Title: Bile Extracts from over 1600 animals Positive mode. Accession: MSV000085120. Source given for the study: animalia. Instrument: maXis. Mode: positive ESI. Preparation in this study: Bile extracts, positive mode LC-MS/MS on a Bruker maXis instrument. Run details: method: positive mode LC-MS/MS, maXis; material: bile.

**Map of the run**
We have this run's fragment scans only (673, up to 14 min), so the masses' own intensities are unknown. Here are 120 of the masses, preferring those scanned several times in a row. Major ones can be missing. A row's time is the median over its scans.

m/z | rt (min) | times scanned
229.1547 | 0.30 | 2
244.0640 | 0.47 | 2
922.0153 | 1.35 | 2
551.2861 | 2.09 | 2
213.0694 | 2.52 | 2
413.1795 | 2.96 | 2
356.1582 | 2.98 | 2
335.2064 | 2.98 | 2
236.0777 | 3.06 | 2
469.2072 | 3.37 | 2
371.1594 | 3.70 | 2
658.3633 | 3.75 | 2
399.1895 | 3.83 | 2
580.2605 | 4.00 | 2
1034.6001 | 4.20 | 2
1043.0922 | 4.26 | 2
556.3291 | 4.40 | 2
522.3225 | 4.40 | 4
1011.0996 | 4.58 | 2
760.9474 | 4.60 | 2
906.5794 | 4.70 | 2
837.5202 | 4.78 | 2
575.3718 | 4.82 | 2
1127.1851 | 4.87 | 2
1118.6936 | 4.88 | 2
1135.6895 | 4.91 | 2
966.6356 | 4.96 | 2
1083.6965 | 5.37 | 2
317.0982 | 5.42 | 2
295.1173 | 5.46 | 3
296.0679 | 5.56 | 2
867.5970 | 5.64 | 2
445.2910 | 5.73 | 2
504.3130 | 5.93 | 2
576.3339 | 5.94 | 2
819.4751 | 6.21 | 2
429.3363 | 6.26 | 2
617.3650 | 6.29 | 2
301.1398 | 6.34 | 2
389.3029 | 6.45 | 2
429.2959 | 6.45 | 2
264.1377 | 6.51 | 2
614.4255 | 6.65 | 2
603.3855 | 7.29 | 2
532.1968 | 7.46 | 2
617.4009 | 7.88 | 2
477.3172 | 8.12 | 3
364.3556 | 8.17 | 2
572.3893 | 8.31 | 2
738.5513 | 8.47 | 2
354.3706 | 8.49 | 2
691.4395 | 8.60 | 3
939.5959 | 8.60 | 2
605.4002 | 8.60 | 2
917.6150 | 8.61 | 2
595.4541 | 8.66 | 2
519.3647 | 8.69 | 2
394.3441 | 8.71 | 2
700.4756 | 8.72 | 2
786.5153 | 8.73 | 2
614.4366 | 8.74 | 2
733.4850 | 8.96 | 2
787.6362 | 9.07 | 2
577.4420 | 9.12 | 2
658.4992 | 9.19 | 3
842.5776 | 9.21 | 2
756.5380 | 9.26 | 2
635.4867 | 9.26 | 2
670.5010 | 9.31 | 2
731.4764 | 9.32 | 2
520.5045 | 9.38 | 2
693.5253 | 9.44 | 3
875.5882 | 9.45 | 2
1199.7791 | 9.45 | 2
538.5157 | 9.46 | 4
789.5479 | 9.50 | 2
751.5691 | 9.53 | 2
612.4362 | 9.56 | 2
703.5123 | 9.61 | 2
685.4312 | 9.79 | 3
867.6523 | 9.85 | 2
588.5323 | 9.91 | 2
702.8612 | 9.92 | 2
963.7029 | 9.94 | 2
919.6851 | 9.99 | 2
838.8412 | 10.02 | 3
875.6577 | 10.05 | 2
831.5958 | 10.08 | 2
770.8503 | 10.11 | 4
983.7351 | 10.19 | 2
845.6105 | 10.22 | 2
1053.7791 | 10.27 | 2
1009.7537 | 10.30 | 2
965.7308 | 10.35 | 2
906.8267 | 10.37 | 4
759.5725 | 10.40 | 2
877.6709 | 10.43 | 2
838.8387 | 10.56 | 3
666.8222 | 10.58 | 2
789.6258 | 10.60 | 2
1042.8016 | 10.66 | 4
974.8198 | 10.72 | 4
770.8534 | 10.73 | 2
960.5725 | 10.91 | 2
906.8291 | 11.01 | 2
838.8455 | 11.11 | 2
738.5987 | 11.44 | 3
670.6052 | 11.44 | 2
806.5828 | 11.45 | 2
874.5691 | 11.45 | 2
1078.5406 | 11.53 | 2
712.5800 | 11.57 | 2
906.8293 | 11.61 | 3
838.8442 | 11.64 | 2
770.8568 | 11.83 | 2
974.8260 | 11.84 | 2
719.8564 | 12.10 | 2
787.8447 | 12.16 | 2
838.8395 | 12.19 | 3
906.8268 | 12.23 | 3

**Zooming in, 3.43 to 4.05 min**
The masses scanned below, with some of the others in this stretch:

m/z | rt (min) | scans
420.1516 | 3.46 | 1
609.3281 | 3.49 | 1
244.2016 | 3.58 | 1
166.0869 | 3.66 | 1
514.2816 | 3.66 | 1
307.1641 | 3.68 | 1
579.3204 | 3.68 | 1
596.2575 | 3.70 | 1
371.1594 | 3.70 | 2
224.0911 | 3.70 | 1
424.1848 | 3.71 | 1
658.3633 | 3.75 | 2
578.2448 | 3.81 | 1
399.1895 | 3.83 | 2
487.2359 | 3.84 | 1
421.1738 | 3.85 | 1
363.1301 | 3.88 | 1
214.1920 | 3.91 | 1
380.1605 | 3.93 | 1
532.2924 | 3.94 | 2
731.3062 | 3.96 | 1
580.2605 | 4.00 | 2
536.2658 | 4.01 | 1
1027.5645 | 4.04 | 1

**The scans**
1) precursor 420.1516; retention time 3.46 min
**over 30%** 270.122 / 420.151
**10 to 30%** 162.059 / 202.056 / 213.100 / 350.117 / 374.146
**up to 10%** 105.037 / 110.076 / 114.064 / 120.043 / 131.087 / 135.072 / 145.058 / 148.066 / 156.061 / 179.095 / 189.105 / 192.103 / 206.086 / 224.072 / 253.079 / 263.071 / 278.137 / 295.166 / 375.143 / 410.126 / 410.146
Precursor loses CH2O2 to 374.146.

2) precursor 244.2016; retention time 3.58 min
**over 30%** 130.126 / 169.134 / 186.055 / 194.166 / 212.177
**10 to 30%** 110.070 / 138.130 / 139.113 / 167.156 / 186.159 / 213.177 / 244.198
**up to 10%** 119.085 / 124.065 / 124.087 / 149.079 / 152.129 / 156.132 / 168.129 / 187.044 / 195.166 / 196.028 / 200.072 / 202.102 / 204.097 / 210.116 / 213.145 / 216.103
Precursor loses CH4O to 212.177. Low-mass fragments fit 167.156 C10H19N2+, 139.113 C9H15O+. Candidate ion formulas, none certain: C12H26N3O2+, score 0.11.

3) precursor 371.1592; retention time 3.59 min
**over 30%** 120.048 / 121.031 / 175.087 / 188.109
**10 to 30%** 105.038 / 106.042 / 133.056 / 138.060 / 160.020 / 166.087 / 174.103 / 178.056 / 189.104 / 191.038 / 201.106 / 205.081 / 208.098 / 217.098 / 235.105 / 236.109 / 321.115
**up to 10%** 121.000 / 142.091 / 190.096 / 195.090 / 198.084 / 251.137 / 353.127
Ion formula probably C20H23N2O5+. A better scan would help confirm this. Confidence 0.83.

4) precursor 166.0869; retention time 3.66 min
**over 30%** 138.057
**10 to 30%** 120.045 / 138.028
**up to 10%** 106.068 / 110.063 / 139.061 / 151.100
Precursor loses C2H4 to 138.057, C2H6O to 120.045. Tentatively 4-(Dimethylamino)benzoic acid, CN(C)c1ccc(C(=O)O)cc1 (C9H11NO2, [M+H]+). A better scan would help confirm this. Confidence 0.51.
Ranked candidates for C9H11NO2 [M+H]+:
- 4-(Dimethylamino)benzoic acid, CN(C)c1ccc(C(=O)O)cc1 (51%)
- not listed (49%)

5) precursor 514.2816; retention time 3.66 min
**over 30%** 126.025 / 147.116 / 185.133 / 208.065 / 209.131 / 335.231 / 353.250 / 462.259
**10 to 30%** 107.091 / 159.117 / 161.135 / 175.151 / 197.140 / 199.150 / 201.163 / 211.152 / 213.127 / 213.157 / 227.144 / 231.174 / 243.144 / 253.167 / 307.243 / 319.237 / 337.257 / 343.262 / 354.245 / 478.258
Precursor loses 2 H2O to 478.258. Ion C26H44NO7S+, likely [M+H]+ of C26H43NO7S; structure open. Confidence 0.88. Likely class: Steroids and steroid derivatives.
Ranked candidates for C26H43NO7S [M+H]+:
- CC(CCC(=O)NCCS(=O)(=O)O)C1CCC2C3C(=O)C(O)C4CC(O)CCC4(C)C3CCC12C (in silico) (7%)
- 7-oxo-taurodeoxycholate, CC(CCC(=O)NCCS(=O)(=O)O)C1CCC2C3C(=O)CC4CC(O)CCC4(C)C3CC(O)C12C (5%)
- not listed (88%)

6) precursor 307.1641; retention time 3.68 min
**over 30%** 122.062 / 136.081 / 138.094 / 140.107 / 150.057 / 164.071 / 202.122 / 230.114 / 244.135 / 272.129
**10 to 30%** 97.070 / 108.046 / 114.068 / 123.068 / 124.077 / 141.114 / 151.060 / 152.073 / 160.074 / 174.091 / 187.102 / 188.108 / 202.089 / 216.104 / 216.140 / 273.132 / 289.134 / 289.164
Precursor loses H2O + NH3 to 272.129. Ion formula C16H23N2O4+; adduct and structure open. A better scan would help confirm this. Some main peaks are unassigned, so the spectrum may be mixed.

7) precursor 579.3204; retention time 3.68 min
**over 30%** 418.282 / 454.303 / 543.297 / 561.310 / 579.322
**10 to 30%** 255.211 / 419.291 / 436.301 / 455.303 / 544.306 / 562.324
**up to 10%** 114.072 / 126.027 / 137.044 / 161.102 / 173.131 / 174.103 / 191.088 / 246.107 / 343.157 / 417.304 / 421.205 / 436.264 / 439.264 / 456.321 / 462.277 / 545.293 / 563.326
Precursor loses H2O to 561.310, 2 H2O to 543.297. Candidate ion formulas, none certain: C29H47N4O6S+, score 0.14.

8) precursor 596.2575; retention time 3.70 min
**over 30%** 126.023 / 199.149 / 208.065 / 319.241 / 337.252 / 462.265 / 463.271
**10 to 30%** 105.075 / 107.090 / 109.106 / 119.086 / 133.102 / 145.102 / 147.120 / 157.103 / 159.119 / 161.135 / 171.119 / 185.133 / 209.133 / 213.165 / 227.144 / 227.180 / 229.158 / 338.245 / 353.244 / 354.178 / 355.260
Tentatively 3-Sulfocholyltaurine, CC(CCC(=O)NCCS(=O)(=O)O)C1CCC2C3C(O)CC4CC(OS(=O)(=O)O)CCC4(C)C3CC(O)C12C or a related isomer (C26H45NO10S2, [M+H]+). Confidence 0.51. Likely class: Steroids and steroid derivatives.
Ranked candidates for C26H45NO10S2 [M+H]+:
- 3-Sulfocholyltaurine, CC(CCC(=O)NCCS(=O)(=O)O)C1CCC2C3C(O)CC4CC(OS(=O)(=O)O)CCC4(C)C3CC(O)C12C (22%)
- CC(CCC(=O)NCCS(=O)(=O)O)C1CCC2C3C(OS(=O)(=O)O)CC4CC(O)CCC4(C)C3CC(O)C12C (8%)
- CC(CCC(=O)NCCS(=O)(=O)O)C1CCC2C3C(OS(=O)(=O)O)C(O)C4CC(O)CCC4(C)C3CCC12C (3%)
- not listed (67%)

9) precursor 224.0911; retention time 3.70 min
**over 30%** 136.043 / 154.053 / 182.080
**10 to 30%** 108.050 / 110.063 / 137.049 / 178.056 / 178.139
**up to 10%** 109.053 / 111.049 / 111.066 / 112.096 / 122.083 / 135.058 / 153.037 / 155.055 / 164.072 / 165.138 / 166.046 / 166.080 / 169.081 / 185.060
Precursor loses C2H2O to 182.080. Ion formula probably C11H14NO4+. Some main peaks are unassigned, so the spectrum may be mixed.

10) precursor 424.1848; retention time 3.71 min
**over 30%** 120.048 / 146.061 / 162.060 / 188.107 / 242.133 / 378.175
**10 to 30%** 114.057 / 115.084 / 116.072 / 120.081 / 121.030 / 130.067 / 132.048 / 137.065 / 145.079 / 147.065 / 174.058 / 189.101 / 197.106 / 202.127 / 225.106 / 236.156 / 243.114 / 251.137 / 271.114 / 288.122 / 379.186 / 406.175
Precursor loses H2O to 406.175. Low-mass fragments fit 116.072 C5H10NO2+. Candidate ion formulas, none certain: C24H24F2N3O2+, score 0.22; C21H25F3N3O3+, score 0.14.

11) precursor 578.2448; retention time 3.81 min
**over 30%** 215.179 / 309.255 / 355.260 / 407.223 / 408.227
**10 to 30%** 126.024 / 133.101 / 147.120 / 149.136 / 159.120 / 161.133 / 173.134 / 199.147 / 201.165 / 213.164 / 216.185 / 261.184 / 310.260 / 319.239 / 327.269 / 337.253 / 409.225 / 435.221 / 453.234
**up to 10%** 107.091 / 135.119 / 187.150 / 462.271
Ion formula C26H44NO9S2+; adduct and structure open. Confidence 0.97. Likely class: Steroids and steroid derivatives. A better scan would help confirm this.

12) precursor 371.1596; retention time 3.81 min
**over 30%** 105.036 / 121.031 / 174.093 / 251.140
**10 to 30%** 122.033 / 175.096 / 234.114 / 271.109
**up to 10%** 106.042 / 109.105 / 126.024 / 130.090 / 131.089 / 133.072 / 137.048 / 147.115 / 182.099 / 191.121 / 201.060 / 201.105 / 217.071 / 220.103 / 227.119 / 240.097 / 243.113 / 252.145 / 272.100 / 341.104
Ion formula probably C20H23N2O5+. A better scan would help confirm this.

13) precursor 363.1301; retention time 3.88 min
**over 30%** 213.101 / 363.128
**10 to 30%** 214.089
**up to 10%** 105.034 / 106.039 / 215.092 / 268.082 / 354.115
Candidate ion formulas, none certain: C16H19N4O6+, score 0.18.

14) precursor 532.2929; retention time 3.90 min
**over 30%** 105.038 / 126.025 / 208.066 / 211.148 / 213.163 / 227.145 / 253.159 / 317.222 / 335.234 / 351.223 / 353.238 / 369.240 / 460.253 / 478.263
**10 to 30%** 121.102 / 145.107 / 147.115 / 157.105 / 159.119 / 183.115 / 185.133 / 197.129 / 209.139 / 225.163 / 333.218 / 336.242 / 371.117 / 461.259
Precursor loses 3 H2O to 478.263. Ion C26H46NO8S+, likely [M+H]+ of C26H45NO8S; structure open. Confidence 0.74. Likely class: Steroids and steroid derivatives.
Ranked candidates for C26H45NO8S [M+H]+:
- CC(CCC(=O)NCCS(=O)(=O)O)C1CCC2(O)C3C(O)CC4CC(O)CC(O)C4(C)C3CCC12C (8%)
- CC(CCC(=O)NCCS(=O)(=O)O)C1CCC2C3C(O)CC4C(O)C(O)CCC4(C)C3CC(O)C12C (7%)
- CCC12CCC(O)CC1C(O)C(O)C1C3CCC(C(C)CCC(=O)NCCS(=O)(=O)O)C3C(O)CC12 (4%)
- not listed (81%)

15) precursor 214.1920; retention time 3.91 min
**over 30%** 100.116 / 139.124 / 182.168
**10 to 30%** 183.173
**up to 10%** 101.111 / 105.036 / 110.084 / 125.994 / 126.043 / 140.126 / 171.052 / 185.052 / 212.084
Precursor loses CH4O to 182.168. Low-mass fragments fit 139.124 C8H15N2+.

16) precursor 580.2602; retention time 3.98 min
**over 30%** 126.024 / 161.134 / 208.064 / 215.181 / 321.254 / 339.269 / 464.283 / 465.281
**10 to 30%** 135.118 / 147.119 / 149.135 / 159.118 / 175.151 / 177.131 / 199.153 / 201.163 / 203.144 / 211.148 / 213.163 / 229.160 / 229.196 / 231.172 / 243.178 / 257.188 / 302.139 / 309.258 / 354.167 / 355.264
Tentatively taurodeoxycholic acid 3-sulfate, CC(CCC(=O)NCCS(=O)(=O)O)C1CCC2C3CCC4CC(OS(=O)(=O)O)CCC4(C)C3CC(O)C12C (C26H45NO9S2, [M+H]+). Confidence 0.55. Likely class: Steroids and steroid derivatives.
Ranked candidates for C26H45NO9S2 [M+H]+:
- taurodeoxycholic acid 3-sulfate, CC(CCC(=O)NCCS(=O)(=O)O)C1CCC2C3CCC4CC(OS(=O)(=O)O)CCC4(C)C3CC(O)C12C (55%)
- Taurochenodeoxycholic acid 7-sulfate, CC(CCC(=O)NCCS(=O)(=O)O)C1CCC2C3C(OS(=O)(=O)O)CC4CC(O)CCC4(C)C3CCC12C (4%)
- not listed (41%)

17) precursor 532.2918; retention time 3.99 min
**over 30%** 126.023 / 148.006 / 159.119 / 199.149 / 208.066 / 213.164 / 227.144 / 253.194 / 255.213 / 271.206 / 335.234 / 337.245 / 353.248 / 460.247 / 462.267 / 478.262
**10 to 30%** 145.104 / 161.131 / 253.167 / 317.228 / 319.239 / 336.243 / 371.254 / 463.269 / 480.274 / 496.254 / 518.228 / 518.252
Ion C26H46NO8S+, likely [M+H]+ of C26H45NO8S; structure open. Confidence 0.90. Likely class: Steroids and steroid derivatives.

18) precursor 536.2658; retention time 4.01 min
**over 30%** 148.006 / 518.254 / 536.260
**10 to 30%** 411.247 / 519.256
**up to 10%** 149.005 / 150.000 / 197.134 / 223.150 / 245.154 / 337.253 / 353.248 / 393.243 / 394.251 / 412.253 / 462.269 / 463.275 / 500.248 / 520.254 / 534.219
Precursor loses H2O to 518.254. Tentatively CC(CCC(=O)NCCS(=O)(=O)O)C1CCC2C3C(O)CC4CC(O)CCC4(C)C3CC(=O)C12C or a related isomer (C26H43NO7S, [M+Na]+). Confidence 0.60. Likely class: Steroids and steroid derivatives.

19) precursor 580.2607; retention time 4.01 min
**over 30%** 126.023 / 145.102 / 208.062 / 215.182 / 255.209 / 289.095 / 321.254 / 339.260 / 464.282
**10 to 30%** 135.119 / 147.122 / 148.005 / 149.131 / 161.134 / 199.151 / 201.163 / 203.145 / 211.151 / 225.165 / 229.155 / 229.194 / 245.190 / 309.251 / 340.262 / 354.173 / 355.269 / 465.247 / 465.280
[M+H]+ of C26H45NO9S2; probably taurodeoxycholic acid 3-sulfate, CC(CCC(=O)NCCS(=O)(=O)O)C1CCC2C3CCC4CC(OS(=O)(=O)O)CCC4(C)C3CC(O)C12C or a near isomer. Confidence 0.78. Likely class: Steroids and steroid derivatives.
Ranked candidates for C26H45NO9S2 [M+H]+:
- taurodeoxycholic acid 3-sulfate, CC(CCC(=O)NCCS(=O)(=O)O)C1CCC2C3CCC4CC(OS(=O)(=O)O)CCC4(C)C3CC(O)C12C (22%)
- Taurochenodeoxycholic acid 3-sulfate, CC(CCC(=O)NCCS(=O)(=O)O)C1CCC2C3C(O)CC4CC(OS(=O)(=O)O)CCC4(C)C3CCC12C (16%)
- not listed (62%)

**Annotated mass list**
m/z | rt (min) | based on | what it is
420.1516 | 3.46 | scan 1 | unassigned
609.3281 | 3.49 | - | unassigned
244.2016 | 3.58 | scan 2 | unassigned
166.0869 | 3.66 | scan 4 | tentatively 4-(Dimethylamino)benzoic acid, C9H11NO2 [M+H]+
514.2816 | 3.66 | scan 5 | probably C26H43NO7S [M+H]+
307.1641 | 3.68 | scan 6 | probably C16H23N2O4+ (the spectrum may be mixed)
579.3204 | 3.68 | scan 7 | unassigned
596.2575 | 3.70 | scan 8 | tentatively 3-Sulfocholyltaurine or an isomer, C26H45NO10S2 [M+H]+
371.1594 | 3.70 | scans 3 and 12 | tentatively C20H23N2O5+
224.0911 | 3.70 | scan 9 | tentatively C11H14NO4+ (the spectrum may be mixed)
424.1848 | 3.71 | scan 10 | unassigned
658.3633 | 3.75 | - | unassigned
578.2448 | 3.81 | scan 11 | probably C26H44NO9S2+
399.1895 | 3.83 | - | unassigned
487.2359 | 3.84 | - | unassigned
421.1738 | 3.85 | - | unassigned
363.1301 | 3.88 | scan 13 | unassigned
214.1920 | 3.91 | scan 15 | unassigned
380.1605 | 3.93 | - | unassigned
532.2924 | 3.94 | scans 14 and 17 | probably C26H45NO8S [M+H]+
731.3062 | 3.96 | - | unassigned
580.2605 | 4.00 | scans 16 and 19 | likely taurodeoxycholic acid 3-sulfate or an isomer, C26H45NO9S2 [M+H]+
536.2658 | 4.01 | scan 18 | tentatively CC(CCC(=O)NCCS(=O)(=O)O)C1CCC2C3C(O)CC4CC(O)CCC4(C)C3CC(=O)C12C or an isomer, C26H43NO7S [M+Na]+
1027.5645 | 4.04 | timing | probably [2M+H]+ of the molecule that gives 536.2658 (C26H43NO7S)

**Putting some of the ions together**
- At 4.01 min, 2 masses probably come from one molecule, tentatively CC(CCC(=O)NCCS(=O)(=O)O)C1CCC2C3C(O)CC4CC(O)CCC4(C)C3CC(=O)C12C or an isomer (C26H43NO7S): 536.2658 [M+Na]+ and 1027.5645 [2M+H]+.